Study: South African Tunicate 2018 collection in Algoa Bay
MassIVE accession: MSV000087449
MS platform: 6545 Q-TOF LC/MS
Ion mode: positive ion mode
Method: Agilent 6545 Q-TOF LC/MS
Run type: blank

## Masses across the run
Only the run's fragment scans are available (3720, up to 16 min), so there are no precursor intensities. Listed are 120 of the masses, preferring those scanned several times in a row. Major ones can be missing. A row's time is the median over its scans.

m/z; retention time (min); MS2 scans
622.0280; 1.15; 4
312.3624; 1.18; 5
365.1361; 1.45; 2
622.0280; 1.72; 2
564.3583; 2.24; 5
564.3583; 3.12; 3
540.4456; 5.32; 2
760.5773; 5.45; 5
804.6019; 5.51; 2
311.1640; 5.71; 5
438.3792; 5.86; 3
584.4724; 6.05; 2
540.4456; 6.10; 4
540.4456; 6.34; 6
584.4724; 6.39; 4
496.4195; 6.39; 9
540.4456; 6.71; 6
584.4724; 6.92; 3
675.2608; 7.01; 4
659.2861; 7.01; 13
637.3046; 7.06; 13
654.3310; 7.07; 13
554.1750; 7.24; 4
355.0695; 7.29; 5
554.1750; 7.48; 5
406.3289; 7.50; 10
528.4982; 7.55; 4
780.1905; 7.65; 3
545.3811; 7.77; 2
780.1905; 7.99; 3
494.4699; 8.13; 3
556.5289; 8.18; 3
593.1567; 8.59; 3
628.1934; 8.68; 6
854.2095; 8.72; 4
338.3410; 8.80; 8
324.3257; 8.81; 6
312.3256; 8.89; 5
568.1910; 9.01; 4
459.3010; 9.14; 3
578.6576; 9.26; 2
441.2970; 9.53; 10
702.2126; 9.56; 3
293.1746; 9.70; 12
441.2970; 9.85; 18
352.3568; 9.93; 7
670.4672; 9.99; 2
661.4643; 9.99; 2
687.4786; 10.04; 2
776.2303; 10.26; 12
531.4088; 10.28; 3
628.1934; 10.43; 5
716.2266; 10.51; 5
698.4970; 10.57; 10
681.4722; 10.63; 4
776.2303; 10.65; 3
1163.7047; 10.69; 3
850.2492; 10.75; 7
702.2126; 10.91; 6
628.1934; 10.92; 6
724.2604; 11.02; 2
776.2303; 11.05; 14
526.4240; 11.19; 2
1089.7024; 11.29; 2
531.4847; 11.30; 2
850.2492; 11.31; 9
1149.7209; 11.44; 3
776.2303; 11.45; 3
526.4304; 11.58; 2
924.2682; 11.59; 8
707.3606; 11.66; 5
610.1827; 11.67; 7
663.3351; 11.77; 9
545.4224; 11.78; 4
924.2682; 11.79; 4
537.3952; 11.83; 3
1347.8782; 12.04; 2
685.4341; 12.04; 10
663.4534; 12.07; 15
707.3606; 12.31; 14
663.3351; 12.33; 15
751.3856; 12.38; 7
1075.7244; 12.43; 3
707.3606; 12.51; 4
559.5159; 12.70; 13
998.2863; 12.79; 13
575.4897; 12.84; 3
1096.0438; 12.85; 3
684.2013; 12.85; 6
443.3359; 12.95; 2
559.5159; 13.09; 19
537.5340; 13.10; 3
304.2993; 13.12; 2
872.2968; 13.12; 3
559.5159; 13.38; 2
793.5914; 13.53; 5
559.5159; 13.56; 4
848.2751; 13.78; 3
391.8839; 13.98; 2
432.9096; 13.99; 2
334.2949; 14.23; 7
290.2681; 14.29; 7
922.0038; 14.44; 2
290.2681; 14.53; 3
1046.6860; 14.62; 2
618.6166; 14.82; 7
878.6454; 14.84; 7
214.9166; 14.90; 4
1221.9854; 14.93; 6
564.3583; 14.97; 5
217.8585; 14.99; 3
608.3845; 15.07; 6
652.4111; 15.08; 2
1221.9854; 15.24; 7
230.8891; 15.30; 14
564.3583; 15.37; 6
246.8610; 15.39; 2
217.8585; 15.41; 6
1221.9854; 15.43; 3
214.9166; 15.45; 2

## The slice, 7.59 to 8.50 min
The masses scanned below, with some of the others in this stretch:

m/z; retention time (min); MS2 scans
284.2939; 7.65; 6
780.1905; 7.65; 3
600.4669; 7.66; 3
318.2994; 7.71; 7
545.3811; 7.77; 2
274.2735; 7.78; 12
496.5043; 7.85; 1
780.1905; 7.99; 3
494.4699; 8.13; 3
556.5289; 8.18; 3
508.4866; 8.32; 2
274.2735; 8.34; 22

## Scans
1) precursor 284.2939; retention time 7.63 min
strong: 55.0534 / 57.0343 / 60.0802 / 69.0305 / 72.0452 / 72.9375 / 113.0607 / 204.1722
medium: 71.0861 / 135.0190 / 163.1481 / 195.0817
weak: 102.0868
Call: The ion is C18H38NO+. Much of the strong signal is not assigned to this ion.

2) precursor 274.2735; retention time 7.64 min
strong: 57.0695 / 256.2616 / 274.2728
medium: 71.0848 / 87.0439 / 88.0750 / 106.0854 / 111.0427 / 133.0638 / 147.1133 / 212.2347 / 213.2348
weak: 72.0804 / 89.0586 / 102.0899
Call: [M+H]+ of C16H35NO2; a weak lead is Lauryldiethanolamine, CCCCCCCCCCCCN(CCO)CCO or something close to it.

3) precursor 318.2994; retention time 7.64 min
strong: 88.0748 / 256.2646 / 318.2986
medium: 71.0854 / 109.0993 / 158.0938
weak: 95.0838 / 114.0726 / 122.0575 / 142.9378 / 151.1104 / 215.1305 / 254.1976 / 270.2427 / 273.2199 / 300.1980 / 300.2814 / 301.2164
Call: Ion formula probably C18H40NO3+. Estimated probability 0.71.

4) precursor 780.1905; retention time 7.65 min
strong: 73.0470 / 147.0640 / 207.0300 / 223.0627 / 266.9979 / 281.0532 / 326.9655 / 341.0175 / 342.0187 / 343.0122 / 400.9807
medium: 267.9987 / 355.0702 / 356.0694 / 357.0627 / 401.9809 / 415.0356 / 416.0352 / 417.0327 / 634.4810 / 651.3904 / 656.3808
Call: Unknown.

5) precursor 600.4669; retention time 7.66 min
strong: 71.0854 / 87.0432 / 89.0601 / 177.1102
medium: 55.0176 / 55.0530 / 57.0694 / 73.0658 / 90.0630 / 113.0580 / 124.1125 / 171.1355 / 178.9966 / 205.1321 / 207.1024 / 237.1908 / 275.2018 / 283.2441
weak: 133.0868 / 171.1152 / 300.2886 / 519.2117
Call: [M+NH4]+ of C30H62O10; a weak lead is Polidocanol, CCCCCCCCCCCCOCCOCCOCCOCCOCCOCCOCCOCCOCCO or something close to it. Estimated probability 0.62.

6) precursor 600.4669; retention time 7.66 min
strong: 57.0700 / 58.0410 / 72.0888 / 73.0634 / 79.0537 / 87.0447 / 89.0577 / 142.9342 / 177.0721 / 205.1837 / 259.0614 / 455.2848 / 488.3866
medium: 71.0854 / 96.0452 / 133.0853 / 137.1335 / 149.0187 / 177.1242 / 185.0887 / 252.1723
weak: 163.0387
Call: The ion is C30H66NO10+.

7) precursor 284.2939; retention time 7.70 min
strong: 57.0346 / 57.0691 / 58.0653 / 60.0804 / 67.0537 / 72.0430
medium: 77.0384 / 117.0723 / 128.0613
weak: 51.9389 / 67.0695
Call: The ion is C18H38NO+. Estimated probability 0.99.

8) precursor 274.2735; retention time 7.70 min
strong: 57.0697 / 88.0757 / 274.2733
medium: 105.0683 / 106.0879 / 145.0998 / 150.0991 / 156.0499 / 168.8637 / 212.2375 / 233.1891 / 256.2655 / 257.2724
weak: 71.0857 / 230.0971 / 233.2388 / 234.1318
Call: [M+H]+ of C16H35NO2; a weak lead is Lauryldiethanolamine, CCCCCCCCCCCCN(CCO)CCO or something close to it.

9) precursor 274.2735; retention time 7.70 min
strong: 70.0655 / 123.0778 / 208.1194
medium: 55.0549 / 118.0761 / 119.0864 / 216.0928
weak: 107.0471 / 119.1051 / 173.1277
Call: Ion formula probably C16H36NO2+.

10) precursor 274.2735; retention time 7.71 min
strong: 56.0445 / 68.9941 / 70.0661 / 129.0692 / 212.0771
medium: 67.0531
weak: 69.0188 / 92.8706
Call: Ion formula probably C16H36NO2+. Much of the strong signal is not assigned to this ion.

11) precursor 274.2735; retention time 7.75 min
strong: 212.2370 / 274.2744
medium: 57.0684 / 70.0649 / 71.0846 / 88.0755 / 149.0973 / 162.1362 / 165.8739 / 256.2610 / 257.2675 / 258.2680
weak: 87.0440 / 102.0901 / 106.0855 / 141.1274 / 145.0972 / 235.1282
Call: [M+H]+ of C16H35NO2; a weak lead is Lauryldiethanolamine, CCCCCCCCCCCCN(CCO)CCO or something close to it.

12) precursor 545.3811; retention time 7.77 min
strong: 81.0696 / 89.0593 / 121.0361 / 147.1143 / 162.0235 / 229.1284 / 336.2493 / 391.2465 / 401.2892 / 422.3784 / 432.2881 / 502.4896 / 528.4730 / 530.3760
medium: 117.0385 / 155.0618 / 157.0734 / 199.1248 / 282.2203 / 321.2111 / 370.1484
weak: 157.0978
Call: Fragments with one fitting formula: 89.0593 C4H9O2+, 81.0696 C6H9+. Often a marker: 89.0593 (polyethylene glycol unit); isomers are possible.

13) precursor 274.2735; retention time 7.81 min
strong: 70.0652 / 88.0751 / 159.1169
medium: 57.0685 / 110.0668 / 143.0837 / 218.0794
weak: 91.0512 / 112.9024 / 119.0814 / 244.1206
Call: Ion C16H36NO2+, likely [M+H]+ of C16H35NO2; structure open. Estimated probability 0.99.
Chance of each structure:
  Lauryldiethanolamine, CCCCCCCCCCCCN(CCO)CCO as [M+H]+ (0.47)
  Palmitic acid, CCCCCCCCCCCCCCCC(=O)O as [M+NH4]+ (0.17)
  something else (0.36)

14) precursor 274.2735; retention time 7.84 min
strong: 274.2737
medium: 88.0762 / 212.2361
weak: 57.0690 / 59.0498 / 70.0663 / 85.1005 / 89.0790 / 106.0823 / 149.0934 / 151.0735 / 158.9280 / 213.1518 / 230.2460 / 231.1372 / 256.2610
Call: [M+H]+ of C16H35NO2; a weak lead is Lauryldiethanolamine, CCCCCCCCCCCCN(CCO)CCO or something close to it. Estimated probability 0.65.
Chance of each structure:
  Lauryldiethanolamine, CCCCCCCCCCCCN(CCO)CCO as [M+H]+ (0.44)
  Palmitic acid, CCCCCCCCCCCCCCCC(=O)O as [M+NH4]+ (0.08)
  something else (0.48)

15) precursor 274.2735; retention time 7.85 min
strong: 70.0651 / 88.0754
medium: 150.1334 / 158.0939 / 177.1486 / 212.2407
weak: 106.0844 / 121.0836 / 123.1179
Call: Ion C16H36NO2+, likely [M+H]+ of C16H35NO2; structure open. Estimated probability 0.99.
Chance of each structure:
  Lauryldiethanolamine, CCCCCCCCCCCCN(CCO)CCO as [M+H]+ (0.47)
  Palmitic acid, CCCCCCCCCCCCCCCC(=O)O as [M+NH4]+ (0.22)
  something else (0.31)

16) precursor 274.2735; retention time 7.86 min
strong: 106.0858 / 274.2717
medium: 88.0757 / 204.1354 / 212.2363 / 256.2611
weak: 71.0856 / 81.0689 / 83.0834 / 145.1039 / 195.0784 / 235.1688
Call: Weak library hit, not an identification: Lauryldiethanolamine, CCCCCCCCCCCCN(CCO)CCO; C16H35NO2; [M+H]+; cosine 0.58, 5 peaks. Formula candidates: C16H36NO2+, score 0.89. Top candidate: [M+H]+ of C16H35NO2. Fragments with one fitting formula: 106.0858 C4H12NO2+, 88.0757 C4H10NO+, 71.0856 C5H11+.

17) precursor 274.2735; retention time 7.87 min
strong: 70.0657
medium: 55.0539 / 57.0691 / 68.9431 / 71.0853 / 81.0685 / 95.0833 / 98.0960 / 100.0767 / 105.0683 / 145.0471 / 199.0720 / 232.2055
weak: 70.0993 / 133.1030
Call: The ion is C16H36NO2+. Estimated probability 0.97.

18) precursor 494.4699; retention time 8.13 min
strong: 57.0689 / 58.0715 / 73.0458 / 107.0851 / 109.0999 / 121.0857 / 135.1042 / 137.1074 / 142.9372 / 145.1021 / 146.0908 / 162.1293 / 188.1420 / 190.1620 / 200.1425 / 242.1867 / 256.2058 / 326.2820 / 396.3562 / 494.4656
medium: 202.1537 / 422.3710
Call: Fragments with one fitting formula: 137.1074 C8H13N2+, 121.0857 C5H13O3+, 107.0851 C8H11+.

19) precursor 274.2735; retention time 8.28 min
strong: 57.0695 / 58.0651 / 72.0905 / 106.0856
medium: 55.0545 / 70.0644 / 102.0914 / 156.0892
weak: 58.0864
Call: The ion is C16H36NO2+. Estimated probability 0.98.

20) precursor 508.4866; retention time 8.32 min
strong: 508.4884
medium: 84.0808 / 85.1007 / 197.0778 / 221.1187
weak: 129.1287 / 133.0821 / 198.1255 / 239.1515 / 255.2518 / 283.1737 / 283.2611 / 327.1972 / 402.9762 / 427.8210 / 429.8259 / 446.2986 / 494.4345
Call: Formula candidates: C36H62N+, score 0.11. Fragments with one fitting formula: 85.1007 C6H13+, 84.0808 C5H10N+. Often a marker: 84.0808 (lysine or pipecolate immonium); isomers are possible.

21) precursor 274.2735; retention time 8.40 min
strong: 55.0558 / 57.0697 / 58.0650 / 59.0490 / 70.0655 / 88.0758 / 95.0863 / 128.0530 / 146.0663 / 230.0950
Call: Ion C16H36NO2+, likely [M+H]+ of C16H35NO2; structure open. Estimated probability 0.97.
Chance of each structure:
  Lauryldiethanolamine, CCCCCCCCCCCCN(CCO)CCO as [M+H]+ (0.29)
  Palmitic acid, CCCCCCCCCCCCCCCC(=O)O as [M+NH4]+ (0.14)
  3-[decyl(3-hydroxypropyl)amino]propan-1-ol, CCCCCCCCCCN(CCCO)CCCO as [M+H]+ (0.06)
  something else (0.51)

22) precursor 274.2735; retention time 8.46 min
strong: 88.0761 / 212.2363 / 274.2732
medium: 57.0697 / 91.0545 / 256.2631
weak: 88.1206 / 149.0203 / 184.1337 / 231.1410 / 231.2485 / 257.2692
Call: Ion C16H36NO2+, likely [M+H]+ of C16H35NO2; structure open. Estimated probability 0.95.
Chance of each structure:
  Lauryldiethanolamine, CCCCCCCCCCCCN(CCO)CCO as [M+H]+ (0.45)
  Palmitic acid, CCCCCCCCCCCCCCCC(=O)O as [M+NH4]+ (0.05)
  something else (0.50)

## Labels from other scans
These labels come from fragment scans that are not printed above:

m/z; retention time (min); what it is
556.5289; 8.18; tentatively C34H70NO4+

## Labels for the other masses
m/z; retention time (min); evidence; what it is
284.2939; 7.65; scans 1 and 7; probably C18H38NO+ (the spectrum may be mixed)
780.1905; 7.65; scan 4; unknown
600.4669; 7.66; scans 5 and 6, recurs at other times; tentatively Polidocanol or an isomer, C30H62O10 [M+NH4]+, usually a lab contaminant (perhaps background, or a peak's tail)
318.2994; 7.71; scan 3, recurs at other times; tentatively C18H40NO3+ (perhaps background, or a peak's tail)
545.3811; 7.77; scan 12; unknown
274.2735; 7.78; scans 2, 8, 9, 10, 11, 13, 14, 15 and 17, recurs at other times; tentatively Lauryldiethanolamine or an isomer, C16H35NO2 [M+H]+, usually a lab contaminant (perhaps background, or a peak's tail)
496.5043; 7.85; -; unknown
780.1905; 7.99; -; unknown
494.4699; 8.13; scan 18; unknown
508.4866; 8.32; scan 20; unknown
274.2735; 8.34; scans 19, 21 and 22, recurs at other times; probably C16H35NO2 [M+H]+ (perhaps background, or a peak's tail)